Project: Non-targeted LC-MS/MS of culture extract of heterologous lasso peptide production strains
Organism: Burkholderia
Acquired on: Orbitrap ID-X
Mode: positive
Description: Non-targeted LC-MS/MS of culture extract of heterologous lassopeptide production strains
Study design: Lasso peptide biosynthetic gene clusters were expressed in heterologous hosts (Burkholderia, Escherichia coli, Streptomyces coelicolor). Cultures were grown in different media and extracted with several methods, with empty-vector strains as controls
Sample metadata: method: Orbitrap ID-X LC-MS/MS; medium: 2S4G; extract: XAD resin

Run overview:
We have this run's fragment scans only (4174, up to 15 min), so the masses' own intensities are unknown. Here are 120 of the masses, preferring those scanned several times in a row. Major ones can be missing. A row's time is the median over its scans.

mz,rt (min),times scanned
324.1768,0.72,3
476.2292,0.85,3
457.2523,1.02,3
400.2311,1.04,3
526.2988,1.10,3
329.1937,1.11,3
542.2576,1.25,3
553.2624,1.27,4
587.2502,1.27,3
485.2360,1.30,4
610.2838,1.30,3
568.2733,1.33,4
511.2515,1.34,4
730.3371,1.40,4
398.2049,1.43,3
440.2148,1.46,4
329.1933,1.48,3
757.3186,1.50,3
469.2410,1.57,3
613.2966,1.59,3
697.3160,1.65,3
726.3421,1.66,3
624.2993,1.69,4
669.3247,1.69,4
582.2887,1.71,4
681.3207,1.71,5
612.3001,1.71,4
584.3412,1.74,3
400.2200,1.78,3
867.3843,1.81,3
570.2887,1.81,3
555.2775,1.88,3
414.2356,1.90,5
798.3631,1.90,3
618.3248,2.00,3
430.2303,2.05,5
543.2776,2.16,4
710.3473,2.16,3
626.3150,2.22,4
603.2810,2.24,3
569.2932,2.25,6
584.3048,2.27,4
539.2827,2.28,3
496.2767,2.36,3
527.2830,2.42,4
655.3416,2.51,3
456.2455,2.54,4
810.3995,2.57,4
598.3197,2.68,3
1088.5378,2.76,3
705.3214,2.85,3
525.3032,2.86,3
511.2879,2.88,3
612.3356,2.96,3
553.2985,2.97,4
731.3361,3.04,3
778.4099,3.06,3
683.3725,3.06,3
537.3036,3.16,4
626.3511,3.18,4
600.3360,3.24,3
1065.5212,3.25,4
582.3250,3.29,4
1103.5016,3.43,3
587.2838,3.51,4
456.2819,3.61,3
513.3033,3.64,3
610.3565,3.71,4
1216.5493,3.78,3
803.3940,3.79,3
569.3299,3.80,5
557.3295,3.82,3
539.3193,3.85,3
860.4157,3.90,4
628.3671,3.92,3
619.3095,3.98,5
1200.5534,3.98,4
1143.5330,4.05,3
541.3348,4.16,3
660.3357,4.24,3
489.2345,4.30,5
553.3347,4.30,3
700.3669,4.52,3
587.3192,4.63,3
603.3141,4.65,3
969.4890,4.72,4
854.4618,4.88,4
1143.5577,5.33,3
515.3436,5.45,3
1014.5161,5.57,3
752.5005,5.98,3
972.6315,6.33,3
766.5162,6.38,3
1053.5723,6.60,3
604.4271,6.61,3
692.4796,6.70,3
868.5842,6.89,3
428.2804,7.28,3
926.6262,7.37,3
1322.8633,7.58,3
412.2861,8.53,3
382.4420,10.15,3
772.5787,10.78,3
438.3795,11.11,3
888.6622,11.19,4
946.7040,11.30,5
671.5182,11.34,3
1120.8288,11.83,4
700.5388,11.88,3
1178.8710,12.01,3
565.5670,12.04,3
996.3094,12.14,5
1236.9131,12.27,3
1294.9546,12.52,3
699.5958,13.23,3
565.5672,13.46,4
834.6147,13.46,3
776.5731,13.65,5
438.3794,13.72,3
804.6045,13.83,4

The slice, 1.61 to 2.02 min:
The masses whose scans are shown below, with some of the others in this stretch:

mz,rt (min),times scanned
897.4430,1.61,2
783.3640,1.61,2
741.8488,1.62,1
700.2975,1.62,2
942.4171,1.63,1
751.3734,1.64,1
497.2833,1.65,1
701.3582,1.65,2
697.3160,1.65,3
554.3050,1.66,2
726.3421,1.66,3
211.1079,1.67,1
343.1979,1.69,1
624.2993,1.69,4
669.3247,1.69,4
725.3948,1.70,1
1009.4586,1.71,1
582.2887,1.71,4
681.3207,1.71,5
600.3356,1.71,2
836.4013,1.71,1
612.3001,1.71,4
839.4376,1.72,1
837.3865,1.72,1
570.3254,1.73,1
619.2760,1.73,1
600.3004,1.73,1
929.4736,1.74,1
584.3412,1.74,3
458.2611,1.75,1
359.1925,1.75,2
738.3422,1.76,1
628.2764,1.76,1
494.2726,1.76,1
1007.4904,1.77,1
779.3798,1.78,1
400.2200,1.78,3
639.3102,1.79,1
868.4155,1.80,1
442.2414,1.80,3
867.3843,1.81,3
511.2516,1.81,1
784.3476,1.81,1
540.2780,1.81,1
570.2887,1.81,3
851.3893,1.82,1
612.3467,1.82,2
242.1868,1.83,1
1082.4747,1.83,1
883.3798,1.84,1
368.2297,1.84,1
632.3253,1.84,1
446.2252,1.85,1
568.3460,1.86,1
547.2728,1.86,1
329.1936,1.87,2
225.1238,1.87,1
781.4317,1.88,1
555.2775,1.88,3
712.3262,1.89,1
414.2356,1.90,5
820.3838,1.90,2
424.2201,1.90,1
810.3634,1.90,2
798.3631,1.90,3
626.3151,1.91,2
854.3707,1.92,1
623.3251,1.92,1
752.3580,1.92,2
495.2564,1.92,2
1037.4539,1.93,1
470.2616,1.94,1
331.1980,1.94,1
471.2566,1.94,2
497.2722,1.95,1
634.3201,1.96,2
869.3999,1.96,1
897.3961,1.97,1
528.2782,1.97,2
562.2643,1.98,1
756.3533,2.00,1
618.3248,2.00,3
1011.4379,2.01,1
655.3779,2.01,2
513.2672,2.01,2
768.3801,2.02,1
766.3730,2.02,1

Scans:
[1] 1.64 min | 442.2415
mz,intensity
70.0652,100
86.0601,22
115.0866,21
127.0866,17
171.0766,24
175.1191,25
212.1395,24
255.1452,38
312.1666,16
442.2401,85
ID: Ion C18H32N7O6+, likely [M+H]+ of C18H31N7O6; structure open.
Annotated peaks:
- 70.0652: C4H8N+
- 86.0601: C4H8NO+
- 115.0866: C5H11N2O+
- 171.0766: C7H11N2O3+
- 175.1191: C6H15N4O2+
- 212.1395: C10H18N3O2+
- 255.1452: C11H19N4O3+
- 312.1666: C13H22N5O4+
- 442.2401: precursor

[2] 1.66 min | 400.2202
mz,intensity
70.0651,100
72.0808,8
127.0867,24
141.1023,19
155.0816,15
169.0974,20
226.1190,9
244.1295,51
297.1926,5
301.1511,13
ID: Ion C17H30N5O6+, likely [M+H]+ of C17H29N5O6; structure open.
Annotated peaks:
- 70.0651: C4H8N+
- 72.0808: C4H10N+
- 141.1023: C7H13N2O+
- 169.0974: C8H13N2O2+
- 226.1190: C10H16N3O3+
- 244.1295: C10H18N3O4+
- 297.1926: C14H25N4O3+
- 301.1511: C12H21N4O5+ (C5H9NO lost)
Candidates for C17H29N5O6 [M+H]+, with the chance of each:
- CC(NC(=O)C1CCCN1C(=O)CNC(=O)C(N)C(C)C)C(=O)NCC(=O)O (in silico) 0.20
- none of these 0.80

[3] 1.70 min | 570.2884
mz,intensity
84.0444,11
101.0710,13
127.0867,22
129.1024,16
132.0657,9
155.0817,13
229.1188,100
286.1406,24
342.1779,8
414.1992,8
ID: Ion C24H40N7O9+, likely [M+H]+ of C24H39N7O9; structure open.
Annotated peaks:
- 84.0444: C4H6NO+
- 101.0710: C4H9N2O+
- 129.1024: C6H13N2O+
- 132.0657: C5H10NO3+
- 342.1779: C14H24N5O5+
- 414.1992: C17H28N5O7+

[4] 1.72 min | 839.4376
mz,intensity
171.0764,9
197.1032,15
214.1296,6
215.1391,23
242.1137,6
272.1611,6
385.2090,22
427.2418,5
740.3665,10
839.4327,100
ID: Small ions: 171.0764 C7H11N2O3+.

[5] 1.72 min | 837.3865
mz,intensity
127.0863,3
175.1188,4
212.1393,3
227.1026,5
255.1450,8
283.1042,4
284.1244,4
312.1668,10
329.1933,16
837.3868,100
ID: Not annotated.

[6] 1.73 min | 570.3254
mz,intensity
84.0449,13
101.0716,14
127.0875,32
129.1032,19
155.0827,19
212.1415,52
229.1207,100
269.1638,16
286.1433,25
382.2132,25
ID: Small ions: 101.0716 C4H9N2O+, 84.0449 C4H6NO+.

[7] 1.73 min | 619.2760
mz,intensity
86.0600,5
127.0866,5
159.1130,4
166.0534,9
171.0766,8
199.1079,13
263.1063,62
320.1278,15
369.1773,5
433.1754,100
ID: Small ions: 171.0766 C7H11N2O3+.

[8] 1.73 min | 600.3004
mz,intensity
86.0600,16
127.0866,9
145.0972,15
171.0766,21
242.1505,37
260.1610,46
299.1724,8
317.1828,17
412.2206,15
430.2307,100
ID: Best ion formula, uncertain: C25H42N7O10+.
Annotated peaks:
- 86.0600: C4H8NO+
- 145.0972: C6H13N2O2+
- 171.0766: C7H11N2O3+
- 242.1505: C11H20N3O3+
- 299.1724: C13H23N4O4+
- 317.1828: C13H25N4O5+
- 430.2307: C18H32N5O7+

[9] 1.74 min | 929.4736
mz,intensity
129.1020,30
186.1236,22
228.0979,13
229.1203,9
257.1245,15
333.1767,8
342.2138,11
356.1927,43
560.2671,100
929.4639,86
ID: Not annotated.

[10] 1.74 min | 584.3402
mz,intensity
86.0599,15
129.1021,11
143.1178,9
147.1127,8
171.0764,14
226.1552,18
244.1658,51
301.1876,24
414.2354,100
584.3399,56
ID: Small ions: 171.0764 C7H11N2O3+, 147.1127 C6H15N2O2+, 143.1178 C7H15N2O+, 129.1021 C6H13N2O+, 86.0599 C4H8NO+.

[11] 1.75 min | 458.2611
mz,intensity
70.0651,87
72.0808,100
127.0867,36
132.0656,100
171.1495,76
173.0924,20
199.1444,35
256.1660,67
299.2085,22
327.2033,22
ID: Ion C20H36N5O7+, likely [M+H]+ of C20H35N5O7; structure open.
Annotated peaks:
- 70.0651: C4H8N+
- 72.0808: C4H10N+
- 132.0656: C5H10NO3+
- 171.1495: C9H19N2O+
- 173.0924: C7H13N2O3+
- 199.1444: C10H19N2O2+
- 256.1660: C12H22N3O3+
- 299.2085: C14H27N4O3+
- 327.2033: C15H27N4O4+

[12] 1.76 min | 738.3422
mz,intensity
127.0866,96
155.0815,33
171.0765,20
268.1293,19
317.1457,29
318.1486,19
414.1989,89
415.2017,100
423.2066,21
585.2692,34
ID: Small ions: 171.0765 C7H11N2O3+.

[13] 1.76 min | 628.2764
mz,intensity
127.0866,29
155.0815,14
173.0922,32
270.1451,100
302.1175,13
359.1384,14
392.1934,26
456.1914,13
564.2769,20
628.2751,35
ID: Small ions: 173.0922 C7H13N2O3+.

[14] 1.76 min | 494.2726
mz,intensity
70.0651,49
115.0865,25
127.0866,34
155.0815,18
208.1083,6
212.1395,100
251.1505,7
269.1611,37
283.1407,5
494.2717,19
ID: Ion C22H36N7O6+, likely [M+H]+ of C22H35N7O6; structure open.
Annotated peaks:
- 70.0651: C4H8N+
- 115.0865: C5H11N2O+
- 208.1083: C10H14N3O2+
- 212.1395: C10H18N3O2+
- 251.1505: C12H19N4O2+
- 269.1611: C12H21N4O3+
- 283.1407: C12H19N4O4+
- 494.2717: precursor

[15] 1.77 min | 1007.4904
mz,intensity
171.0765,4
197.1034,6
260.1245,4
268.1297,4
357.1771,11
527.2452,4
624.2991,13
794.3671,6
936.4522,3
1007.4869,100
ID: Best ion formula, uncertain: C42H75N10O14S2+. Another ion of the same compound would help confirm this.
Annotated peaks:
- 171.0765: C7H11N2O3+
- 936.4522: C39H70N9O13S2+ (C3H5NO lost)
- 1007.4869: precursor

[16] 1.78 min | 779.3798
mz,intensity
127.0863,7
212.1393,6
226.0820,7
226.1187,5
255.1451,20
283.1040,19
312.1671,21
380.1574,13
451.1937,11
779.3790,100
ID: Unknown.

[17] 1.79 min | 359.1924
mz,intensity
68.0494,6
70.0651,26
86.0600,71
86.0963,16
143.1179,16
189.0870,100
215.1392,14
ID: Ion C15H27N4O6+, likely [M+H]+ of C15H26N4O6; structure open. Likely class: Carboxylic acids and derivatives.
Annotated peaks:
- 68.0494: C4H6N+
- 70.0651: C4H8N+
- 86.0600: C4H8NO+
- 86.0963: C5H12N+
- 143.1179: C7H15N2O+
- 189.0870: C7H13N2O4+
- 215.1392: C10H19N2O3+
Candidates for C15H26N4O6 [M+H]+, with the chance of each:
- CC(C)CC(NC(=O)CN)C(=O)N1CC(O)CC1C(=O)NCC(=O)O (in silico) 0.10
- CCC(C)C(NC(=O)CN)C(=O)N1CC(O)CC1C(=O)NCC(=O)O (in silico) 0.04
- none of these 0.86

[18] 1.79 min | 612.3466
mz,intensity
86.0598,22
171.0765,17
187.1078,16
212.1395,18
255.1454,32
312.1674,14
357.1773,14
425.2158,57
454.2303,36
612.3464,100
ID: Small ions: 171.0765 C7H11N2O3+, 86.0598 C4H8NO+.

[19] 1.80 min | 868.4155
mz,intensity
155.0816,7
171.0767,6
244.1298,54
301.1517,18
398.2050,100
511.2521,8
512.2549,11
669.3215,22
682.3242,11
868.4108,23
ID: Small ions: 171.0767 C7H11N2O3+.

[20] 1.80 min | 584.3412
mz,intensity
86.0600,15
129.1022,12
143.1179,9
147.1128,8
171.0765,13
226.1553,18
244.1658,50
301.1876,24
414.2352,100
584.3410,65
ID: Small ions: 171.0765 C7H11N2O3+, 147.1128 C6H15N2O2+, 143.1179 C7H15N2O+, 129.1022 C6H13N2O+, 86.0600 C4H8NO+.

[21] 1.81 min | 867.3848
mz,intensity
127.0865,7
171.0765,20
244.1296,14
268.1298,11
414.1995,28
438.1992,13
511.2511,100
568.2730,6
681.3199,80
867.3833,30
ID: Best ion formula, uncertain: C36H55N10O15+.
Annotated peaks:
- 171.0765: C7H11N2O3+
- 244.1296: C10H18N3O4+
- 867.3833: precursor

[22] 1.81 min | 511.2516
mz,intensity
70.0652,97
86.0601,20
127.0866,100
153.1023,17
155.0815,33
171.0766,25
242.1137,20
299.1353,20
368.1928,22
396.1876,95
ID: Ion C22H35N6O8+, likely [M+H]+ of C22H34N6O8; structure open.
Annotated peaks:
- 70.0652: C4H8N+
- 86.0601: C4H8NO+
- 153.1023: C8H13N2O+
- 171.0766: C7H11N2O3+
- 242.1137: C10H16N3O4+
- 299.1353: C12H19N4O5+
- 368.1928: C16H26N5O5+
- 396.1876: C17H26N5O6+

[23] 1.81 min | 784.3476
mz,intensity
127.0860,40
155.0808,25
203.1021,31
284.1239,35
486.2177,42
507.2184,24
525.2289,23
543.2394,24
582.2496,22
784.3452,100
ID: Best ion formula, uncertain: C32H50N9O14+. Another ion of the same compound would help confirm this.
Annotated peaks:
- 203.1021: C8H15N2O4+
- 284.1239: C12H18N3O5+
- 784.3452: precursor

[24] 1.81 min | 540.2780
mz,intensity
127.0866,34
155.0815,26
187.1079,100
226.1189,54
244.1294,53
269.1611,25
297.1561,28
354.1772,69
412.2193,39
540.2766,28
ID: Ion C23H38N7O8+, likely [M+H]+ of C23H37N7O8; structure open. Likely class: Polypeptides.
Annotated peaks:
- 187.1079: C8H15N2O3+
- 226.1189: C10H16N3O3+
- 244.1294: C10H18N3O4+
- 269.1611: C12H21N4O3+
- 297.1561: C13H21N4O4+
- 354.1772: C15H24N5O5+
- 412.2193: C18H30N5O6+
- 540.2766: precursor

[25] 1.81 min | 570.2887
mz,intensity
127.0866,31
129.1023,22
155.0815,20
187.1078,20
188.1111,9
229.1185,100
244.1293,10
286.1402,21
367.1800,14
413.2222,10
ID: Ion C24H40N7O9+, likely [M+H]+ of C24H39N7O9; structure open. A better scan would help confirm this.
Annotated peaks:
- 129.1023: C6H13N2O+
- 187.1078: C8H15N2O3+
- 229.1185: C10H17N2O4+
- 244.1293: C10H18N3O4+

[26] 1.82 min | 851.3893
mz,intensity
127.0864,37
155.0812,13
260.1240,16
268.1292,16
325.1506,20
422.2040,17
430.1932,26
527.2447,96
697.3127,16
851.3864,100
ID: Best ion formula, uncertain: C36H55N10O14+. Another ion of the same compound would help confirm this.
Annotated peaks:
- 260.1240: C10H18N3O5+
- 268.1292: C12H18N3O4+
- 851.3864: precursor

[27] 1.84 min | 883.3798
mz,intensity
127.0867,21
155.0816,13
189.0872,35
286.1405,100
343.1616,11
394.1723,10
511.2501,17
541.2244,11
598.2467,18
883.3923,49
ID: Ion C36H55N10O16+, likely [M+H]+ of C36H54N10O16; structure open.
Annotated peaks:
- 189.0872: C7H13N2O4+

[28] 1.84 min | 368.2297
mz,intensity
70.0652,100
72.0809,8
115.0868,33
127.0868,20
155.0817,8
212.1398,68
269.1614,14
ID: Ion C17H30N5O4+, likely [M+H]+ of C17H29N5O4; structure open. Likely class: Polypeptides.
Annotated peaks:
- 70.0652: C4H8N+
- 72.0809: C4H10N+
- 115.0868: C5H11N2O+
- 212.1398: C10H18N3O2+
- 269.1614: C12H21N4O3+ (C5H9NO lost)
Candidates for C17H29N5O4 [M+H]+, with the chance of each:
- CC(C)C(N)C(=O)NCC(=O)N1CCCC1C(=O)N1CCCC1C(N)=O (in silico) 0.17
- none of these 0.83

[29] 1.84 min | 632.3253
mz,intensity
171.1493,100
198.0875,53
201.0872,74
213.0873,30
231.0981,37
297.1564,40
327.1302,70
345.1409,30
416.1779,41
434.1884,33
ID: Small ions: 171.1493 C9H19N2O+.

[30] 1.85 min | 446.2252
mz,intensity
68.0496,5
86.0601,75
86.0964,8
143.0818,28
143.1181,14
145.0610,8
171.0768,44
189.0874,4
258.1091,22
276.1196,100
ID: Ion C18H32N5O8+, likely [M+H]+ of C18H31N5O8; structure open.
Annotated peaks:
- 68.0496: C4H6N+
- 86.0601: C4H8NO+
- 86.0964: C5H12N+
- 143.0818: C6H11N2O2+
- 143.1181: C7H15N2O+
- 145.0610: C5H9N2O3+
- 171.0768: C7H11N2O3+
- 189.0874: C7H13N2O4+
- 258.1091: C10H16N3O5+
- 276.1196: C10H18N3O6+
Candidates for C18H31N5O8 [M+H]+, with the chance of each:
- CC(C)CC(NC(=O)CN)C(=O)N1CC(O)CC1C(=O)NCC(=O)NC(CO)C(=O)O (in silico) 0.07
- CCC(C)C(NC(=O)CN)C(=O)N1CC(O)CC1C(=O)NCC(=O)NC(CO)C(=O)O (in silico) 0.04
- none of these 0.89

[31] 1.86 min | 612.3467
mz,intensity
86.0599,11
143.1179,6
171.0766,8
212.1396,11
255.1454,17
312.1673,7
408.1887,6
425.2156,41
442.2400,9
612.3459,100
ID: Tentative formulas, best first: C26H46N9O8+, score 0.13. Small ions: 171.0766 C7H11N2O3+, 143.1179 C7H15N2O+, 86.0599 C4H8NO+.

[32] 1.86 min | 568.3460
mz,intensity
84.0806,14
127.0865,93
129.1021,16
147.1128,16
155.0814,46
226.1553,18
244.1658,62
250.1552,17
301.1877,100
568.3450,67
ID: Best ion formula, uncertain: C26H46N7O7+.
Annotated peaks:
- 84.0806: C5H10N+
- 129.1021: C6H13N2O+
- 147.1128: C6H15N2O2+
- 226.1553: C11H20N3O2+
- 244.1658: C11H22N3O3+
- 250.1552: C13H20N3O2+
- 301.1877: C13H25N4O4+
- 568.3450: precursor

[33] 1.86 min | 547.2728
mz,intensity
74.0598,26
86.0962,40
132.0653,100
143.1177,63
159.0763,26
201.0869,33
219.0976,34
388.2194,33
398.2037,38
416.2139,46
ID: Tentative formulas, best first: C22H39N6O10+, score 0.19. Small ions: 159.0763 C6H11N2O3+, 132.0653 C5H10NO3+, 86.0962 C5H12N+, 74.0598 C3H8NO+.

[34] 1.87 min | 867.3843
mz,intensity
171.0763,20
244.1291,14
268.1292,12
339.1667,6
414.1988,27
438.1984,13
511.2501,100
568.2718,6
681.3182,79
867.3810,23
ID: Best ion formula, uncertain: C36H55N10O15+.
Annotated peaks:
- 171.0763: C7H11N2O3+
- 244.1291: C10H18N3O4+
- 268.1292: C12H18N3O4+
- 867.3810: precursor

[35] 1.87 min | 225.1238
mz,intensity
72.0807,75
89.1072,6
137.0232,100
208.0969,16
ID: Tentatively N-(4-aminobutyl)-2,5-dihydroxybenzamide, NCCCCNC(=O)c1cc(O)ccc1O or a related isomer (C11H16N2O3, [M+H]+).
Annotated peaks:
- 72.0807: C4H10N+
- 89.1072: C4H13N2+
- 137.0232: C7H5O3+ (C4H12N2 lost)
- 208.0969: C11H14NO3+ (NH3 lost)
Candidates for C11H16N2O3 [M+H]+, with the chance of each:
- N-(4-aminobutyl)-2,5-dihydroxybenzamide, NCCCCNC(=O)c1cc(O)ccc1O 0.46
- Aminochelin, NCCCCNC(=O)c1cccc(O)c1O 0.10
- N-(1-aminobutyl)-2,3-dihydroxybenzamide, CCCC(N)NC(=O)c1cccc(O)c1O 0.07
- none of these 0.37

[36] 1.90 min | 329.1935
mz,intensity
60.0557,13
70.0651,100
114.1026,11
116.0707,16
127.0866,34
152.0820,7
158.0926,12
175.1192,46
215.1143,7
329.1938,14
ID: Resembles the [M+H]+ spectrum of a known compound (CCC(C)C(N)C(=O)N1CCCC1C(=O)NC(CCCN=C(N)N)C(=O)O, m/z 385.2558); the precursor differs by -C4H8. So [M+H]+ of C13H24N6O4. The link is tentative.
Annotated peaks:
- 70.0651: C4H8N+
- 114.1026: C5H12N3+
- 116.0707: C5H10NO2+
- 158.0926: C6H12N3O2+
- 175.1192: C6H15N4O2+
- 329.1938: precursor

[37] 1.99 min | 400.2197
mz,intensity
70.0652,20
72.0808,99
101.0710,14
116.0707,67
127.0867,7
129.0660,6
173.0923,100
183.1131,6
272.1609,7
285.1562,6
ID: Ion C17H30N5O6+, likely [M+H]+ of C17H29N5O6; structure open.
Annotated peaks:
- 70.0652: C4H8N+
- 72.0808: C4H10N+
- 101.0710: C4H9N2O+
- 116.0707: C5H10NO2+
- 129.0660: C5H9N2O2+
- 173.0923: C7H13N2O3+
- 183.1131: C9H15N2O2+
- 272.1609: C12H22N3O4+
- 285.1562: C12H21N4O4+

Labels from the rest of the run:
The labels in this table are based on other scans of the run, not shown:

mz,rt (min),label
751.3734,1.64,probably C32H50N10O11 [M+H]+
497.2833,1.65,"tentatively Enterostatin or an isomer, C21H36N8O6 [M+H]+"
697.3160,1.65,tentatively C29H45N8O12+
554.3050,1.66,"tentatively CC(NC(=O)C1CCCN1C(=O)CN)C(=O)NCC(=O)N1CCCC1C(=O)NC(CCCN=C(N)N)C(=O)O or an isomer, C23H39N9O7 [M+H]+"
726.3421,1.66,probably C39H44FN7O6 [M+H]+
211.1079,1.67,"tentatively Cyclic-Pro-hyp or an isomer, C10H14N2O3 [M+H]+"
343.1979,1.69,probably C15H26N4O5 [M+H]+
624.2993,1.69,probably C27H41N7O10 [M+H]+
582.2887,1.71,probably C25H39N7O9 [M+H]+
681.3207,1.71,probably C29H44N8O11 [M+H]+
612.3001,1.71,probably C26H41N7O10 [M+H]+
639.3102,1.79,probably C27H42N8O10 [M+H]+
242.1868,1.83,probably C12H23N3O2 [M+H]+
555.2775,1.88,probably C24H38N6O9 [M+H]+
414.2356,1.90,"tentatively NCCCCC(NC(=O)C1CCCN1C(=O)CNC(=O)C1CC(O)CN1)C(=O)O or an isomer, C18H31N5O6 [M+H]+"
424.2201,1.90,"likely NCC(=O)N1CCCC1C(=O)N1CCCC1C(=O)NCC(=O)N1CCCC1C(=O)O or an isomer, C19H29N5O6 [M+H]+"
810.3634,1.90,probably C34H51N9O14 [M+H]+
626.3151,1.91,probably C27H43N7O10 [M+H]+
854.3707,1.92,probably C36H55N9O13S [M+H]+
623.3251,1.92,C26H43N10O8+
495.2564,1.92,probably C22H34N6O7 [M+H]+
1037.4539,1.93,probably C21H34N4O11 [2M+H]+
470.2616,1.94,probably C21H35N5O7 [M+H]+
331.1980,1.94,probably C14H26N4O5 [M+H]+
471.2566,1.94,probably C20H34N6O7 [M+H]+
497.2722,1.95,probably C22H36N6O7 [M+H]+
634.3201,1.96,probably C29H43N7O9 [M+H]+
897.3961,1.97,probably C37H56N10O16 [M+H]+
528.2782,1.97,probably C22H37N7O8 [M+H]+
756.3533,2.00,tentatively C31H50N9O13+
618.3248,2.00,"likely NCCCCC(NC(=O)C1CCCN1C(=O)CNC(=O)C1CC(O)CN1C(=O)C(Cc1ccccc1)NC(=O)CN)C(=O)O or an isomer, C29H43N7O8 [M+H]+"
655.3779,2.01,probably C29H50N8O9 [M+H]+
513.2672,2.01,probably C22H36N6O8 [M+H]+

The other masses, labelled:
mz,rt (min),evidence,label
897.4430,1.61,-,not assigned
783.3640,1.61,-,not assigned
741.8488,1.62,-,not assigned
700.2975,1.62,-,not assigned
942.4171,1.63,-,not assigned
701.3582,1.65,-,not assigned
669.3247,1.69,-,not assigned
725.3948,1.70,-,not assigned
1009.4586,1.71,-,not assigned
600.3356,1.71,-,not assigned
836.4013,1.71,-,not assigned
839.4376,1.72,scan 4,not assigned
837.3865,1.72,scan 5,not assigned
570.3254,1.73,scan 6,not assigned
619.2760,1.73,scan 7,not assigned
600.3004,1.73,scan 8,tentatively C25H42N7O10+
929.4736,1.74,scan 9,not assigned
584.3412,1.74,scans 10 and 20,not assigned
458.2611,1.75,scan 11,probably C20H35N5O7 [M+H]+
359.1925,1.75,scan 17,probably C15H26N4O6 [M+H]+
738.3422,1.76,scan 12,not assigned
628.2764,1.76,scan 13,not assigned
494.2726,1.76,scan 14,probably C22H35N7O6 [M+H]+
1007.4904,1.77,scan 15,tentatively C42H75N10O14S2+
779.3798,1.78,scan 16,not assigned
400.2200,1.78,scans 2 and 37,probably C17H29N5O6 [M+H]+
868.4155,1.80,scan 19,not assigned
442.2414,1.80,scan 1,probably C18H31N7O6 [M+H]+
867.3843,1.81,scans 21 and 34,tentatively C36H55N10O15+
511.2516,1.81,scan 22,probably C22H34N6O8 [M+H]+
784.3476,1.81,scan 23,tentatively C32H50N9O14+
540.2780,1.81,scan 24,probably C23H37N7O8 [M+H]+
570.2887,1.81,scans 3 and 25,probably C24H39N7O9 [M+H]+
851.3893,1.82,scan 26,tentatively C36H55N10O14+
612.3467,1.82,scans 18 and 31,not assigned
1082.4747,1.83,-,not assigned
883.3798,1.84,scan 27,probably C36H54N10O16 [M+H]+
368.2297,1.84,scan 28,probably C17H29N5O4 [M+H]+
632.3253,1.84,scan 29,not assigned
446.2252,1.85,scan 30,probably C18H31N5O8 [M+H]+
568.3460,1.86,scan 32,tentatively C26H46N7O7+
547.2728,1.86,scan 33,not assigned
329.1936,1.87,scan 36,probably C13H24N6O4 [M+H]+
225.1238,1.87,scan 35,"tentatively N-(4-aminobutyl)-2,5-dihydroxybenzamide or an isomer, C11H16N2O3 [M+H]+"
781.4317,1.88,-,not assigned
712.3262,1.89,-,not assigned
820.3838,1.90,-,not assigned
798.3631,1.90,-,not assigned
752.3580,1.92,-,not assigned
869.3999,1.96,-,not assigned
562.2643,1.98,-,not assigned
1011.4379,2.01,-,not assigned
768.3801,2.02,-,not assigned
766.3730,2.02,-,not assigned